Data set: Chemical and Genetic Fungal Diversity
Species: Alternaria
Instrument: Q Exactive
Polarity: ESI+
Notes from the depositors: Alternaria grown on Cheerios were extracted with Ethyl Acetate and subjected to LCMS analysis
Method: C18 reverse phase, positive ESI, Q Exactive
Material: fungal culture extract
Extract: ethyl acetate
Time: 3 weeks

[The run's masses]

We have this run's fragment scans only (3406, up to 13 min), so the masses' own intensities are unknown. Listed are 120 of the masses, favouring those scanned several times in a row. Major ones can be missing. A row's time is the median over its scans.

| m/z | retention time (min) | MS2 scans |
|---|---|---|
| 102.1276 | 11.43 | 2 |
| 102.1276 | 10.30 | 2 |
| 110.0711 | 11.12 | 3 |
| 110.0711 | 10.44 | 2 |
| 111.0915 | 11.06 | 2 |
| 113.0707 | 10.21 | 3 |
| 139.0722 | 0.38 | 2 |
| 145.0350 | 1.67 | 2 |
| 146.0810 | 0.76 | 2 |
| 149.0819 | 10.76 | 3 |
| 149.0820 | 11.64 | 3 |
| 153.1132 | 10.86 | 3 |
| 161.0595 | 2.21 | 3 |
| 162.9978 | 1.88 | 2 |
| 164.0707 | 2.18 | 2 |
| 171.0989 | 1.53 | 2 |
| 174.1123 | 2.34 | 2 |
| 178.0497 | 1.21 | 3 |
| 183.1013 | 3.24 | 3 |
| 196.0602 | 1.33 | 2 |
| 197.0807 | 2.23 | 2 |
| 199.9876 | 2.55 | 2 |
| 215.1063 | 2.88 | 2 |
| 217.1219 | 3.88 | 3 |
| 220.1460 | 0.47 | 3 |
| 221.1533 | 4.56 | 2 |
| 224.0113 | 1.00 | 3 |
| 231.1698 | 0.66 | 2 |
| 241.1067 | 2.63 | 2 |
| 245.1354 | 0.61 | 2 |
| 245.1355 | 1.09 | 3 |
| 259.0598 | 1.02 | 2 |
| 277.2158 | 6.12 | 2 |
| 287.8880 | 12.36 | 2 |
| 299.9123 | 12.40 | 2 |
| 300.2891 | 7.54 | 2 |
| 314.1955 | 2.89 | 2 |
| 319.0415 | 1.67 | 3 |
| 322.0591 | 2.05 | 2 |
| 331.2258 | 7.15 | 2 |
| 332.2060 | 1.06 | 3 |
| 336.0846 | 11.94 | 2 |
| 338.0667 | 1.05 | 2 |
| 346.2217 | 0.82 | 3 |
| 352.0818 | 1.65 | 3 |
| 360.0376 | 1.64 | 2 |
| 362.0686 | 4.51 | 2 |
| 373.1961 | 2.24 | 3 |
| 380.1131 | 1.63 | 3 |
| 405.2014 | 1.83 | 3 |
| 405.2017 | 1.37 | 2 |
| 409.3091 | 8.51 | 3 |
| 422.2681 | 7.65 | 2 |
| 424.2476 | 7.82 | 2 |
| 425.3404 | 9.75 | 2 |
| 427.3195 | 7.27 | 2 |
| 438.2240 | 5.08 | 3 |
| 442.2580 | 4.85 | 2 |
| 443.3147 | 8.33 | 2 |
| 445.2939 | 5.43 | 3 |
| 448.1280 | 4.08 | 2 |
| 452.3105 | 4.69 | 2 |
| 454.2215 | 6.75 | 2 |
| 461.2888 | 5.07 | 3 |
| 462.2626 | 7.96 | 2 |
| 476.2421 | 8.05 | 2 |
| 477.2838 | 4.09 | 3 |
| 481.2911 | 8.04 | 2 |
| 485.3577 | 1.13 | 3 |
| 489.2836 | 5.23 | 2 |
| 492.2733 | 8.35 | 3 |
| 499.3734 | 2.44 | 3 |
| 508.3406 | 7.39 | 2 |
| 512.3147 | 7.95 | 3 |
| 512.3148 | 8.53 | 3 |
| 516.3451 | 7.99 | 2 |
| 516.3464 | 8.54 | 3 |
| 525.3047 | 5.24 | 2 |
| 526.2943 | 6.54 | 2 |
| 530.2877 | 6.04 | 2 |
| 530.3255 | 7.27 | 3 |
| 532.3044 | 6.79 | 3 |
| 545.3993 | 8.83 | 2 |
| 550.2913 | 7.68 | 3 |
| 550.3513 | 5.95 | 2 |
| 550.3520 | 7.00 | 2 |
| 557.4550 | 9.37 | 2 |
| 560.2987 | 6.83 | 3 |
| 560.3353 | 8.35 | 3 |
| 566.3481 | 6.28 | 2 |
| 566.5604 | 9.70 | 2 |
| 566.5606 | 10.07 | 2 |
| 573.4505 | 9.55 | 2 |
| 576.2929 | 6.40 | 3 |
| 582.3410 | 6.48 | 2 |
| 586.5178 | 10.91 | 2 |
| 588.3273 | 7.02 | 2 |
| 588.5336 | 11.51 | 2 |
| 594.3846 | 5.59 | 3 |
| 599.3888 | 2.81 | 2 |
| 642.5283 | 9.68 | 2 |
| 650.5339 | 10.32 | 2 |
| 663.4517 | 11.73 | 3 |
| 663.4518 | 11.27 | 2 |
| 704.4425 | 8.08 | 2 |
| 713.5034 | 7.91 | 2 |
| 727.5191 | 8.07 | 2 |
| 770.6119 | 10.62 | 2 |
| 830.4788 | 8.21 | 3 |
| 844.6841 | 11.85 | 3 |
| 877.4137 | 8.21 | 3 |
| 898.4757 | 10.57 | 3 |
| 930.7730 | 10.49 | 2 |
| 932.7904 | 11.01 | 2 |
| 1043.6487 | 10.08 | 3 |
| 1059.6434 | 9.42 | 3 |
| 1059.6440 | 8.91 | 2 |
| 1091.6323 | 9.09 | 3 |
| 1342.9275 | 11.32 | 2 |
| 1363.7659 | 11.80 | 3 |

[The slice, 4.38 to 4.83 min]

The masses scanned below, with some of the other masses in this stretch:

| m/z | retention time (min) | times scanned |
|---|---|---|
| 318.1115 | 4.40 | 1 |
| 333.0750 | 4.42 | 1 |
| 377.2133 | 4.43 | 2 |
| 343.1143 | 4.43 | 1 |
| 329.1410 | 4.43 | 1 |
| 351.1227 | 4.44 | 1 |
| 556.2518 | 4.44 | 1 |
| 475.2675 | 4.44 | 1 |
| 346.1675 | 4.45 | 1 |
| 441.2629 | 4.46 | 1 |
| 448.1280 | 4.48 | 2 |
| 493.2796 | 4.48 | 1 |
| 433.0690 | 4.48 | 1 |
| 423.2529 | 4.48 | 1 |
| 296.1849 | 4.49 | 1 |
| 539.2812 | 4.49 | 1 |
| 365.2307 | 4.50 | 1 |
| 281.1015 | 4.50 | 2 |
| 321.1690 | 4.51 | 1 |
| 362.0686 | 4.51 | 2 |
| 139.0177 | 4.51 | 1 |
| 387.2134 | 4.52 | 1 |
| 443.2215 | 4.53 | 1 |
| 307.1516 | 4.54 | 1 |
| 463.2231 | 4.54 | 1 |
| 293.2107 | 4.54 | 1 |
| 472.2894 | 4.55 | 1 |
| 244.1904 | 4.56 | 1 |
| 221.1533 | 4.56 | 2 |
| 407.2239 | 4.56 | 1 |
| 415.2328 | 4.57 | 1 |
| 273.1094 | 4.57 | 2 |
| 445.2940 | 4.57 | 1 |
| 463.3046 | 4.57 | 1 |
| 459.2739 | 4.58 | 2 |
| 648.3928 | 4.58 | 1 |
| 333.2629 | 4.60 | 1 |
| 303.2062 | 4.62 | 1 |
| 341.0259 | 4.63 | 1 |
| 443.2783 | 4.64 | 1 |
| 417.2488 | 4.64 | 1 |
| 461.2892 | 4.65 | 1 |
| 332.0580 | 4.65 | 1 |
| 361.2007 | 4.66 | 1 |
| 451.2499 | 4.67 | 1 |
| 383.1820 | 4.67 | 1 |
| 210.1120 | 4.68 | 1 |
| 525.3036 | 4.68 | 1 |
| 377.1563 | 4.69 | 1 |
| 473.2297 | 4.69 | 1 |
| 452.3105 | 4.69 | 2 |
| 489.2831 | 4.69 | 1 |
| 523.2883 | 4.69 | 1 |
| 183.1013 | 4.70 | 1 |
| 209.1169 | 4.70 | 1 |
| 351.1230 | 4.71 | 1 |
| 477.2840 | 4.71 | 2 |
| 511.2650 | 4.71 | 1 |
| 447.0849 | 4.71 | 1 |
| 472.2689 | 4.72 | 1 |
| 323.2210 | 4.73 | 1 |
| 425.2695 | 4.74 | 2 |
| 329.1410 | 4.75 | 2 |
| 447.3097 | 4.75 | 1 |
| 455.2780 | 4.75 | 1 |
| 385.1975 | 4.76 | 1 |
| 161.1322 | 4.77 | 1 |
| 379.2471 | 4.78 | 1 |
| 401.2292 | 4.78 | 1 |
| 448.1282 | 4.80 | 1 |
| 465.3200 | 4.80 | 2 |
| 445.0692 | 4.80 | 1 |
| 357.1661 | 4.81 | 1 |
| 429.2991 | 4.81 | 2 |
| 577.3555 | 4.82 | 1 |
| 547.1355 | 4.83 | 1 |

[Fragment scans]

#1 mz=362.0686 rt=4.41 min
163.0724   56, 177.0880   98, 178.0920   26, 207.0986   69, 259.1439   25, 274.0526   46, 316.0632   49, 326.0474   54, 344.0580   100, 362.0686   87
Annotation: Likely iron adduct ion: FeC16H20NO5+.

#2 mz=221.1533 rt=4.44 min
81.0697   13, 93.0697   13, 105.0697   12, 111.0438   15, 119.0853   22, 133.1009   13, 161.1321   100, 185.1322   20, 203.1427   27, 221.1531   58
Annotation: The ion is C14H21O2+.
Fragment ions: 81.0697 C6H9+; 93.0697 C7H9+; 105.0697 C8H9+; 111.0438 C6H7O2+; 119.0853 C9H11+; 133.1009 C10H13+; 161.1321 C12H17+; 185.1322 C14H17+; 203.1427 C14H19O+; 221.1531 C14H21O2+ (precursor)

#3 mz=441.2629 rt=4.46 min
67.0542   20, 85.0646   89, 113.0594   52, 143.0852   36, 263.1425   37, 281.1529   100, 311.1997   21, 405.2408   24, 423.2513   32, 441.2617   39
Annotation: The ion is C27H37O5+.
Fragment ions: 67.0542 C5H7+; 85.0646 C5H9O+; 113.0594 C6H9O2+; 143.0852 C11H11+; 263.1425 C19H19O+; 281.1529 C19H21O2+; 311.1997 C21H27O2+; 405.2408 C27H33O3+; 423.2513 C27H35O4+; 441.2617 C27H37O5+ (precursor)

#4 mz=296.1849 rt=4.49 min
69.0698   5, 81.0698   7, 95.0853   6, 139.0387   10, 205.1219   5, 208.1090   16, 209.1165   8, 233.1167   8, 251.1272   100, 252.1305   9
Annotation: The ion is C16H26NO4+.
Fragment ions: 69.0698 C5H9+; 81.0698 C6H9+; 95.0853 C7H11+; 139.0387 C7H7O3+; 205.1219 C13H17O2+; 208.1090 C12H16O3+•; 209.1165 C12H17O3+; 233.1167 C14H17O3+; 251.1272 C14H19O4+

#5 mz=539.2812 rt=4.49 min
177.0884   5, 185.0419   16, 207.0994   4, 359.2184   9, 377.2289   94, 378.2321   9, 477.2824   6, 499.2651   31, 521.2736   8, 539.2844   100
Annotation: Likely formula C26H44O10 ([M+Na]+, ion C26H44NaO10+).
Fragment ions: 177.0884 C9H14NaO2+; 185.0419 C6H10NaO5+; 207.0994 C10H16NaO3+; 359.2184 C20H32NaO4+; 377.2289 C20H34NaO5+; 477.2824 C25H42NaO7+; 539.2844 C26H44NaO10+ (precursor)
Candidates for C26H44O10 [M+Na]+, with the chance of each: CC(O)(CC(=O)O)CC(=O)OCC1=CC(O)C2(C)CCC(C(C)(C)O)C2CC(O)C(C)(O)C(O)CC1 (in silico) 0.11; not listed 0.89

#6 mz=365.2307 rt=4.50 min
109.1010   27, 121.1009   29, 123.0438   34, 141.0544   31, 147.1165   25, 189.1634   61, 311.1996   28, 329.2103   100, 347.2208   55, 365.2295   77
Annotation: The ion is C21H33O5+.
Fragment ions: 109.1010 C8H13+; 123.0438 C7H7O2+; 141.0544 C7H9O3+; 147.1165 C11H15+; 189.1634 C14H21+; 311.1996 C21H27O2+; 329.2103 C21H29O3+; 347.2208 C21H31O4+; 365.2295 C21H33O5+ (precursor)

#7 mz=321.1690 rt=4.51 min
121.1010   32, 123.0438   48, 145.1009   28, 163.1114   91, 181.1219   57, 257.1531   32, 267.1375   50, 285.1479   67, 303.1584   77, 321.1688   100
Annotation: Likely formula C18H24O5 ([M+H]+, ion C18H25O5+).
Fragment ions: 123.0438 C7H7O2+; 145.1009 C11H13+; 163.1114 C11H15O+; 181.1219 C11H17O2+; 257.1531 C17H21O2+; 267.1375 C18H19O2+; 285.1479 C18H21O3+; 303.1584 C18H23O4+; 321.1688 C18H25O5+ (precursor)
Candidates for C18H24O5 [M+H]+, with the chance of each: CC12CCC3C(CCC4(O)C(O)C(=O)C=CC34O)C1CCC2=O 0.04; Tricycloalternarene L, CC(CCC(=O)O)C1=CCC2(C)OC3=C(CC12)C(=O)CCC3O 0.03; Tricycloalternarene a, CC(CCC(=O)O)C1=CCC2(C)OC3=C(CC12)C(=O)C(O)CC3 0.03; not listed 0.90

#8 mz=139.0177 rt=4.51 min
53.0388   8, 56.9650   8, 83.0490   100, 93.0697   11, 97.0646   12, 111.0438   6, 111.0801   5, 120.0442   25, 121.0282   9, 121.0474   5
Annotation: Likely calcium adduct ion: CaC4H7N2O+. A better scan would help confirm this.

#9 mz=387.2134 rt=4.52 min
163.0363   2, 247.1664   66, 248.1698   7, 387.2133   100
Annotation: Likely formula C21H32O5 ([M+Na]+, ion C21H32NaO5+).
Fragment ions: 247.1664 C14H24NaO2+; 387.2133 C21H32NaO5+ (precursor)
Candidates for C21H32O5 [M+Na]+, with the chance of each: Talarolutin B, CC1CC(=O)C2=C(O1)OC1(C)CCC3C(C)(C)C(O)CC(O)C3(C)C1C2 0.22; Tricycloalternarene 6a, CC(CCC(O)C(C)(C)O)C1=CCC2(C)OC3=C(CC12)C(=O)CCC3O 0.11; Tricycloalternarene E, CC(CO)CCCC(C)C1=CCC2(C)OC3=C(CC12O)C(=O)C(O)CC3 0.11; Tricycloalternarene 6b, CC(CCC(O)C(C)(C)O)C1=CCC2(C)OC3=C(CC12)C(=O)C(O)CC3 0.08; not listed 0.48

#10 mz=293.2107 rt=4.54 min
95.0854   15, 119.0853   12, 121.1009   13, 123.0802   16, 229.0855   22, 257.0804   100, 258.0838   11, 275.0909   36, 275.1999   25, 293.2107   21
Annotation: The ion is C18H29O3+. Much of the strong signal is not assigned to this ion.

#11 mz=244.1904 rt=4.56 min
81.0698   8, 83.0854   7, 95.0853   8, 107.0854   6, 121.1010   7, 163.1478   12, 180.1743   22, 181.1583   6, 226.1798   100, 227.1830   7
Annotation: Likely formula C13H25NO3 ([M+H]+, ion C13H26NO3+). Class: Fatty Acyls.
Fragment ions: 81.0698 C6H9+; 83.0854 C6H11+; 95.0853 C7H11+; 107.0854 C8H11+; 163.1478 C12H19+; 180.1743 C12H22N+; 181.1583 C12H21O+; 226.1798 C13H24NO2+
Candidates for C13H25NO3 [M+H]+, with the chance of each: 13-amino-13-oxotridecanoic acid, NC(=O)CCCCCCCCCCCC(=O)O (in silico) 0.21; not listed 0.79

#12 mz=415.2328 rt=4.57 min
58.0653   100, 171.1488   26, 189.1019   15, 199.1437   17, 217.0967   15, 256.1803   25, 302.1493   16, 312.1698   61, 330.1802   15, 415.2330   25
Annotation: Tentoxin, C22H30N4O4, [M+H]+, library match (level 2). SMILES CC(C)CC1NC(=O)C(C)N(C)C(=O)CNC(=O)C(=Cc2ccccc2)N(C)C1=O A positional isomer or stereoisomer could give the same spectrum. (Organic acids and derivatives / Carboxylic acids and derivatives).
Fragment ions: 58.0653 C3H8N+; 171.1488 C9H19N2O+; 189.1019 C11H13N2O+; 199.1437 C10H19N2O2+; 217.0967 C12H13N2O2+; 256.1803 C16H22N3+; 302.1493 C16H20N3O3+; 312.1698 C18H22N3O2+; 330.1802 C18H24N3O3+; 415.2330 C22H31N4O4+ (precursor)

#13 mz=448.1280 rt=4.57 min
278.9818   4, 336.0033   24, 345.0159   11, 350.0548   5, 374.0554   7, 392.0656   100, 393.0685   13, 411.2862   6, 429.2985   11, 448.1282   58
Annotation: Likely metal adduct ion.

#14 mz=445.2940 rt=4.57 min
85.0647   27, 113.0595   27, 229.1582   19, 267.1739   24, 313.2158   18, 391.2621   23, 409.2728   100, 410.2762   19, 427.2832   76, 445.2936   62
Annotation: The ion is C27H41O5+.
Fragment ions: 85.0647 C5H9O+; 113.0595 C6H9O2+; 229.1582 C16H21O+; 267.1739 C19H23O+; 313.2158 C21H29O2+; 391.2621 C27H35O2+; 409.2728 C27H37O3+; 427.2832 C27H39O4+; 445.2936 C27H41O5+ (precursor)

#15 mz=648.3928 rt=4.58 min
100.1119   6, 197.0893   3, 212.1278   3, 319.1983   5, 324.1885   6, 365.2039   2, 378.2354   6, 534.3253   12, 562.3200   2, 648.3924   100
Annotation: Likely formula C31H55N5O8 ([M+Na]+, ion C31H55N5NaO8+). Class: Peptidomimetics.
Fragment ions: 100.1119 C6H14N+; 197.0893 C7H14N2NaO3+; 212.1278 C11H18NO3+; 324.1885 C14H27N3NaO4+; 534.3253 C25H45N5NaO6+; 562.3200 C26H45N5NaO7+; 648.3924 C31H55N5NaO8+ (precursor)

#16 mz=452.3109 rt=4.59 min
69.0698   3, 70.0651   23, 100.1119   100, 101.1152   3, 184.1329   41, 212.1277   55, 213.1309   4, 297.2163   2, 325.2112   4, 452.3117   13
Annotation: Likely formula C24H41N3O5 ([M+H]+, ion C24H42N3O5+). Class: Peptidomimetics.
Fragment ions: 70.0651 C4H8N+; 100.1119 C6H14N+; 184.1329 C10H18NO2+; 212.1277 C11H18NO3+; 452.3117 C24H42N3O5+ (precursor)

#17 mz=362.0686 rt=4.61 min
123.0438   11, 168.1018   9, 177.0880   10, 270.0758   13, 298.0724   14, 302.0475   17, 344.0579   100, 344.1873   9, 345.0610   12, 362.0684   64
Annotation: Likely formula C17H15NO6S ([M+H]+, ion C17H16NO6S+).
Fragment ions: 123.0438 C7H7O2+; 270.0758 C15H12NO4+; 302.0475 C15H12NO4S+; 344.0579 C17H14NO5S+; 362.0684 C17H16NO6S+ (precursor)

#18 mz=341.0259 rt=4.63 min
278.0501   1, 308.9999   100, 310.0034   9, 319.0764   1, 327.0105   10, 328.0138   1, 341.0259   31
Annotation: Likely formula C15H10O8 ([M+Na]+, ion C15H10NaO8+).
Fragment ions: 327.0105 C14H8NaO8+; 341.0259 C15H10NaO8+ (precursor)
Candidates for C15H10O8 [M+Na]+, with the chance of each: Lateropyrone, COC(=O)c1oc(=O)c2c(O)c3c(=O)cc(C)oc3cc2c1O 0.24; 4-O-Carbomethoxylamellicolic anhydride, COC(=O)c1c(O)c2c3c(c(O)cc(O)c3c1C)C(=O)OC2=O 0.15; not listed 0.61

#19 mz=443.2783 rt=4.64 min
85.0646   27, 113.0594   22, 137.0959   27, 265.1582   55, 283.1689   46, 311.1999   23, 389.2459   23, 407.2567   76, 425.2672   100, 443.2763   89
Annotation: The ion is C27H39O5+.
Fragment ions: 85.0646 C5H9O+; 113.0594 C6H9O2+; 137.0959 C9H13O+; 265.1582 C19H21O+; 283.1689 C19H23O2+; 311.1999 C21H27O2+; 389.2459 C27H33O2+; 407.2567 C27H35O3+; 425.2672 C27H37O4+; 443.2763 C27H39O5+ (precursor)

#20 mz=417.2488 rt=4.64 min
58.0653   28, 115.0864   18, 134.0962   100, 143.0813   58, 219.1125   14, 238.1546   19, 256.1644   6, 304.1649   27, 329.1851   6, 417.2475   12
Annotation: Likely formula C22H32N4O4 ([M+H]+, ion C22H33N4O4+). Class: Carboxylic acids and derivatives.
Fragment ions: 58.0653 C3H8N+; 115.0864 C5H11N2O+; 134.0962 C9H12N+; 143.0813 C6H11N2O2+; 219.1125 C12H15N2O2+; 238.1546 C12H20N3O2+; 256.1644 C12H22N3O3+; 304.1649 C16H22N3O3+; 329.1851 C19H25N2O3+; 417.2475 C22H33N4O4+ (precursor)
Candidates for C22H32N4O4 [M+H]+, with the chance of each: CC(C)CC1N=C(O)C(C)N(C)C(=O)CN=C(O)C(Cc2ccccc2)N(C)C1=O 0.14; CC(C)CC1NC(=O)C(Cc2ccccc2)N(C)C(=O)CNC(=O)C(C)N(C)C1=O (in silico) 0.03; not listed 0.83

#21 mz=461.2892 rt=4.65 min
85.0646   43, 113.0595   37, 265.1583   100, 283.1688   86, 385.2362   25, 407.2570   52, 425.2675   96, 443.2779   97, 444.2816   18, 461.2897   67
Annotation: Likely formula C27H40O6 ([M+H]+, ion C27H41O6+).
Fragment ions: 85.0646 C5H9O+; 113.0595 C6H9O2+; 283.1688 C19H23O2+; 385.2362 C24H33O4+; 407.2570 C27H35O3+; 425.2675 C27H37O4+; 443.2779 C27H39O5+; 461.2897 C27H41O6+ (precursor)

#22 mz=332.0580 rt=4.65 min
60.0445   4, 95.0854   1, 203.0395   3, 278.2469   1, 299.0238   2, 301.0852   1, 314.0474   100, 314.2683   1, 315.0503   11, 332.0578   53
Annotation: Best formula C16H13NO5S as [M+H]+; not identified further.
Fragment ions: 60.0445 C2H6NO+; 314.0474 C16H12NO4S+; 332.0578 C16H14NO5S+ (precursor)

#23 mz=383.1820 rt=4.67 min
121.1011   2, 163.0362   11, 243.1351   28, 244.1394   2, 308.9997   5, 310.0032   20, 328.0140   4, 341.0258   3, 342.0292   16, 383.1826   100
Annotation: Likely formula C21H28O5 ([M+Na]+, ion C21H28NaO5+).

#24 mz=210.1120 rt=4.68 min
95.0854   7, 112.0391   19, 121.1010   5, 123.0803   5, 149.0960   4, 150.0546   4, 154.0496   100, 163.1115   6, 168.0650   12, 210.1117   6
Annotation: Likely formula C11H15NO3 ([M+H]+, ion C11H16NO3+).
Fragment ions: 95.0854 C7H11+; 112.0391 C5H6NO2+; 123.0803 C8H11O+; 149.0960 C10H13O+; 150.0546 C8H8NO2+; 154.0496 C7H8NO3+; 168.0650 C8H10NO3+; 210.1117 C11H16NO3+ (precursor)

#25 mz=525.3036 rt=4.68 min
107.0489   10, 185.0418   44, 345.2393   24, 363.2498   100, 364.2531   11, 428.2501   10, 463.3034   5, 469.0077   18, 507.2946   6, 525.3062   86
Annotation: Neutral losses: C6H10O5 to 363.2498, C6H12O6 to 345.2393. Small ions: 107.0489 C7H7O+.

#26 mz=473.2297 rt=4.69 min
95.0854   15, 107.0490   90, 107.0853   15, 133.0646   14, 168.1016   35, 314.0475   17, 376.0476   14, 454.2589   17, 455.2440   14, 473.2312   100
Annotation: Small ions: 107.0853 C8H11+, 107.0490 C7H7O+, 95.0854 C7H11+.

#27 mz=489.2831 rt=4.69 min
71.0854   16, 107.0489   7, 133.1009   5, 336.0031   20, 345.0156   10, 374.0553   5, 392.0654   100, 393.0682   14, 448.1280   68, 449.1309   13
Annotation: Ion formula probably C28H41O7+. A better scan would help confirm this. Much of the strong signal is not assigned to this ion.

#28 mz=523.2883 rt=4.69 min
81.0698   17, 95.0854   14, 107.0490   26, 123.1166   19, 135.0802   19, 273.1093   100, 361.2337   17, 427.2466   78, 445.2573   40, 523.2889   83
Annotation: The ion is C28H43O9+. A better scan would help confirm this.
Fragment ions: 81.0698 C6H9+; 95.0854 C7H11+; 107.0490 C7H7O+; 123.1166 C9H15+; 135.0802 C9H11O+; 427.2466 C26H35O5+; 445.2573 C26H37O6+; 523.2889 C28H43O9+ (precursor)

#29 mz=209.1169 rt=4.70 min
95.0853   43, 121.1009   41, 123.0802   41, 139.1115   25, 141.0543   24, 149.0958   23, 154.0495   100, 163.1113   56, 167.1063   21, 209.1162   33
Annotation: The ion is C12H17O3+.
Fragment ions: 95.0853 C7H11+; 123.0802 C8H11O+; 139.1115 C9H15O+; 141.0543 C7H9O3+; 149.0958 C10H13O+; 163.1113 C11H15O+; 167.1063 C10H15O2+; 209.1162 C12H17O3+ (precursor)

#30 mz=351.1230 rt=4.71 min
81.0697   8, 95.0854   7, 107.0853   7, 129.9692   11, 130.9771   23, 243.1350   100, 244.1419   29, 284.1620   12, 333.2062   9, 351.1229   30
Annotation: Ion formula probably C16H24NaO5S+.
Fragment ions: 81.0697 C6H9+; 95.0854 C7H11+; 107.0853 C8H11+; 130.9771 C2H4NaO3S+; 243.1350 C14H20NaO2+; 284.1620 C15H24O5+•; 351.1229 C16H24NaO5S+ (precursor)

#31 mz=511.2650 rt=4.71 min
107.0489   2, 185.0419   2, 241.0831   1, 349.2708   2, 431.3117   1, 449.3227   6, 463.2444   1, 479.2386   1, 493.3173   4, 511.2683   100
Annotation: Likely formula C28H40O7 ([M+Na]+, ion C28H40NaO7+).

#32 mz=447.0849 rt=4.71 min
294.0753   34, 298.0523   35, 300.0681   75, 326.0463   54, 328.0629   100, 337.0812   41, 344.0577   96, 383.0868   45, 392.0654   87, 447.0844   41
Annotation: Likely formula C20H18N2O8S ([M+H]+, ion C20H19N2O8S+).
Fragment ions: 294.0753 C17H12NO4+; 298.0523 C16H12NO3S+; 300.0681 C16H14NO3S+; 326.0463 C17H12NO4S+; 328.0629 C17H14NO4S+; 337.0812 C18H13N2O5+; 344.0577 C17H14NO5S+; 383.0868 C19H15N2O7+; 392.0654 C17H16N2O7S+•; 447.0844 C20H19N2O8S+ (precursor)

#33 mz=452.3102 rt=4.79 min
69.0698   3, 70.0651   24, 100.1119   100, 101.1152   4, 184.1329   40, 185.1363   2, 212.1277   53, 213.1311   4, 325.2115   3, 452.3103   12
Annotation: Likely formula C24H41N3O5 ([M+H]+, ion C24H42N3O5+). Class: Peptidomimetics.
Fragment ions: 70.0651 C4H8N+; 100.1119 C6H14N+; 184.1329 C10H18NO2+; 212.1277 C11H18NO3+; 452.3103 C24H42N3O5+ (precursor)

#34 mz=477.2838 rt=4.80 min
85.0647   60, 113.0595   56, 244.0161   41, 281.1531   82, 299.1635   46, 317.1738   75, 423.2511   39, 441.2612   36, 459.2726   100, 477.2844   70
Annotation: The ion is C27H41O7+.
Fragment ions: 85.0647 C5H9O+; 113.0595 C6H9O2+; 299.1635 C19H23O3+; 317.1738 C19H25O4+; 423.2511 C27H35O4+; 441.2612 C27H37O5+; 459.2726 C27H39O6+; 477.2844 C27H41O7+ (precursor)

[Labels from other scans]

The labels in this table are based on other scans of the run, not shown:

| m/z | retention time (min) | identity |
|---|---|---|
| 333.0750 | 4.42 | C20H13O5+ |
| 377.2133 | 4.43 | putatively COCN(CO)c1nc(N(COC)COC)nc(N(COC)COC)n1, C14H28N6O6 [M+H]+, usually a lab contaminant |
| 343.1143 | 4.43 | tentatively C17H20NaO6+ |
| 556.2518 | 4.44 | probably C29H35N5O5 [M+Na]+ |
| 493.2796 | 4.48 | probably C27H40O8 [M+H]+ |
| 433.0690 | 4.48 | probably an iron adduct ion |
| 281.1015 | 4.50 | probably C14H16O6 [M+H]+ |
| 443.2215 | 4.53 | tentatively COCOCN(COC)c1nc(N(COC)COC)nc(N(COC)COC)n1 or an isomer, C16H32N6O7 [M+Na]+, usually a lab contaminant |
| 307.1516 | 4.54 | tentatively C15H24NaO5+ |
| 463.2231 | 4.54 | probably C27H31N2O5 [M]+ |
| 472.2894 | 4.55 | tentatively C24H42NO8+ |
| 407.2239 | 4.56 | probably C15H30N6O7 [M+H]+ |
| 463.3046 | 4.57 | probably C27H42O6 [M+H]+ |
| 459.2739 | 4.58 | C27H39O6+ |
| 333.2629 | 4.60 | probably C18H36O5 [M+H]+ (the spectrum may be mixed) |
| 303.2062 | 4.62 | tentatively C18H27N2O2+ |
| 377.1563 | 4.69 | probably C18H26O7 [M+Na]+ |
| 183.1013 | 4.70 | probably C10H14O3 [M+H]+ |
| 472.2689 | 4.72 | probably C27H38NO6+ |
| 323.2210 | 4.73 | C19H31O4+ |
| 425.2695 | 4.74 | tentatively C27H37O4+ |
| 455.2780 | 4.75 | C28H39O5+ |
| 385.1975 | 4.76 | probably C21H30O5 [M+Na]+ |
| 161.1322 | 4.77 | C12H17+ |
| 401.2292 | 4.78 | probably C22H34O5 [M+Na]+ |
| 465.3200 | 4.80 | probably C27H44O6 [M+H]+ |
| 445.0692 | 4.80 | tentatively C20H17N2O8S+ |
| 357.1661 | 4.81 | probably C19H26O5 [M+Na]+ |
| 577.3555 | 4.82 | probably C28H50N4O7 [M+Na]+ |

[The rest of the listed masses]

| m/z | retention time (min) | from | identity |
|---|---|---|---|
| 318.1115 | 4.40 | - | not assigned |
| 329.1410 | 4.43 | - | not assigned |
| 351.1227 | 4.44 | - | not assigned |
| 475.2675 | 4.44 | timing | probably [M+H-H2O]+ of the molecule that gives 493.2796 (C27H40O8) |
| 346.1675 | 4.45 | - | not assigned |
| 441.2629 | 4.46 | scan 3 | C27H37O5+ |
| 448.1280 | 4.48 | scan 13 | probably a metal adduct ion |
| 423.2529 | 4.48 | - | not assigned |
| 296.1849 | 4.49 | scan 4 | C16H26NO4+ |
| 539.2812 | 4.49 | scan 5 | probably C26H44O10 [M+Na]+ |
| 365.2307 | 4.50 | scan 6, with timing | probably [M+H]+ of the molecule that gives 387.2134 (C21H32O5) |
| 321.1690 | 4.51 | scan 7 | probably C18H24O5 [M+H]+ |
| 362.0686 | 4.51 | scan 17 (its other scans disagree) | probably C17H15NO6S [M+H]+ |
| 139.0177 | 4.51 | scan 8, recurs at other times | probably a calcium adduct ion (perhaps background, or a peak's tail) |
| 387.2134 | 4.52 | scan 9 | probably C21H32O5 [M+Na]+ |
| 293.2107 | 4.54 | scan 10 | probably C18H29O3+ (the spectrum may be mixed) |
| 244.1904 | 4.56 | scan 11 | probably C13H25NO3 [M+H]+ |
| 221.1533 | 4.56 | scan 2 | C14H21O2+ |
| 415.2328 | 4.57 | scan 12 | putatively Tentoxin or an isomer, C22H30N4O4 [M+H]+ |
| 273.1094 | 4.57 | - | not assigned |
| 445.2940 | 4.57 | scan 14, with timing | probably [M+H-H2O]+ of the molecule that gives 463.3046 (C27H42O6) |
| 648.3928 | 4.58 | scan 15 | probably C31H55N5O8 [M+Na]+ |
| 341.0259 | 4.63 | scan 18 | probably C15H10O8 [M+Na]+ |
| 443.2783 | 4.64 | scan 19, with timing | probably [M+H-H2O]+ of the molecule that gives 461.2892 (C27H40O6) |
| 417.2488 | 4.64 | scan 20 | probably C22H32N4O4 [M+H]+ |
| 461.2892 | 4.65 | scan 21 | probably C27H40O6 [M+H]+ |
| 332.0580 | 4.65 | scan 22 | probably C16H13NO5S [M+H]+ |
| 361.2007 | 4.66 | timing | probably [M+H]+ of the molecule that gives 383.1820 (C21H28O5) |
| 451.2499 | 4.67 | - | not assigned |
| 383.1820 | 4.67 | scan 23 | probably C21H28O5 [M+Na]+ |
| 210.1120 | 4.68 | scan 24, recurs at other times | probably C11H15NO3 [M+H]+ (perhaps background, or a peak's tail) |
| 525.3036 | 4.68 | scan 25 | not assigned |
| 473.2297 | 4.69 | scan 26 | not assigned |
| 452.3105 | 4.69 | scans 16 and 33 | probably C24H41N3O5 [M+H]+ |
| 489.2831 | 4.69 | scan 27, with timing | probably [M+H]+ of the molecule that gives 511.2650 (C28H40O7) |
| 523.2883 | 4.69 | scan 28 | probably C28H43O9+ |
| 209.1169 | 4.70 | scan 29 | C12H17O3+ |
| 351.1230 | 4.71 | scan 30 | tentatively C16H24NaO5S+ |
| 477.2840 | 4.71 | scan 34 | C27H41O7+ |
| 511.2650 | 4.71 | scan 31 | probably C28H40O7 [M+Na]+ |
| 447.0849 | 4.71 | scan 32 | probably C20H18N2O8S [M+H]+ |
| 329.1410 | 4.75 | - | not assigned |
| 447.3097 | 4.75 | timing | probably [M+H-H2O]+ of the molecule that gives 465.3200 (C27H44O6) |
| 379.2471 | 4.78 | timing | probably [M+H]+ of the molecule that gives 401.2292 (C22H34O5) |
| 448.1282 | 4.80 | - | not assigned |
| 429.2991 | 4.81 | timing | probably [M+H-2H2O]+ of the molecule that gives 465.3200 (C27H44O6) |
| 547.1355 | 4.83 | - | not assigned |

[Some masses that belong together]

- At 4.48 min, 2 masses probably come from one molecule, C27H40O8: 493.2796 [M+H]+ and 475.2675 [M+H-H2O]+.
- At 4.52 min, 2 masses probably come from one molecule, C21H32O5: 387.2134 [M+Na]+ and 365.2307 [M+H]+.
- At 4.57 min, 2 masses probably come from one molecule, C27H42O6: 463.3046 [M+H]+ and 445.2940 [M+H-H2O]+.
- At 4.65 min, 2 masses probably come from one molecule, C27H40O6: 461.2892 [M+H]+ and 443.2783 [M+H-H2O]+.
- At 4.67 min, 2 masses probably come from one molecule, C21H28O5: 383.1820 [M+Na]+ and 361.2007 [M+H]+.
- At 4.71 min, 2 masses probably come from one molecule, C28H40O7: 511.2650 [M+Na]+ and 489.2831 [M+H]+.
- At 4.78 min, 2 masses probably come from one molecule, C22H34O5: 401.2292 [M+Na]+ and 379.2471 [M+H]+.
- At 4.80 min, 3 masses probably come from one molecule, C27H44O6: 465.3200 [M+H]+, 447.3097 [M+H-H2O]+ and 429.2991 [M+H-2H2O]+.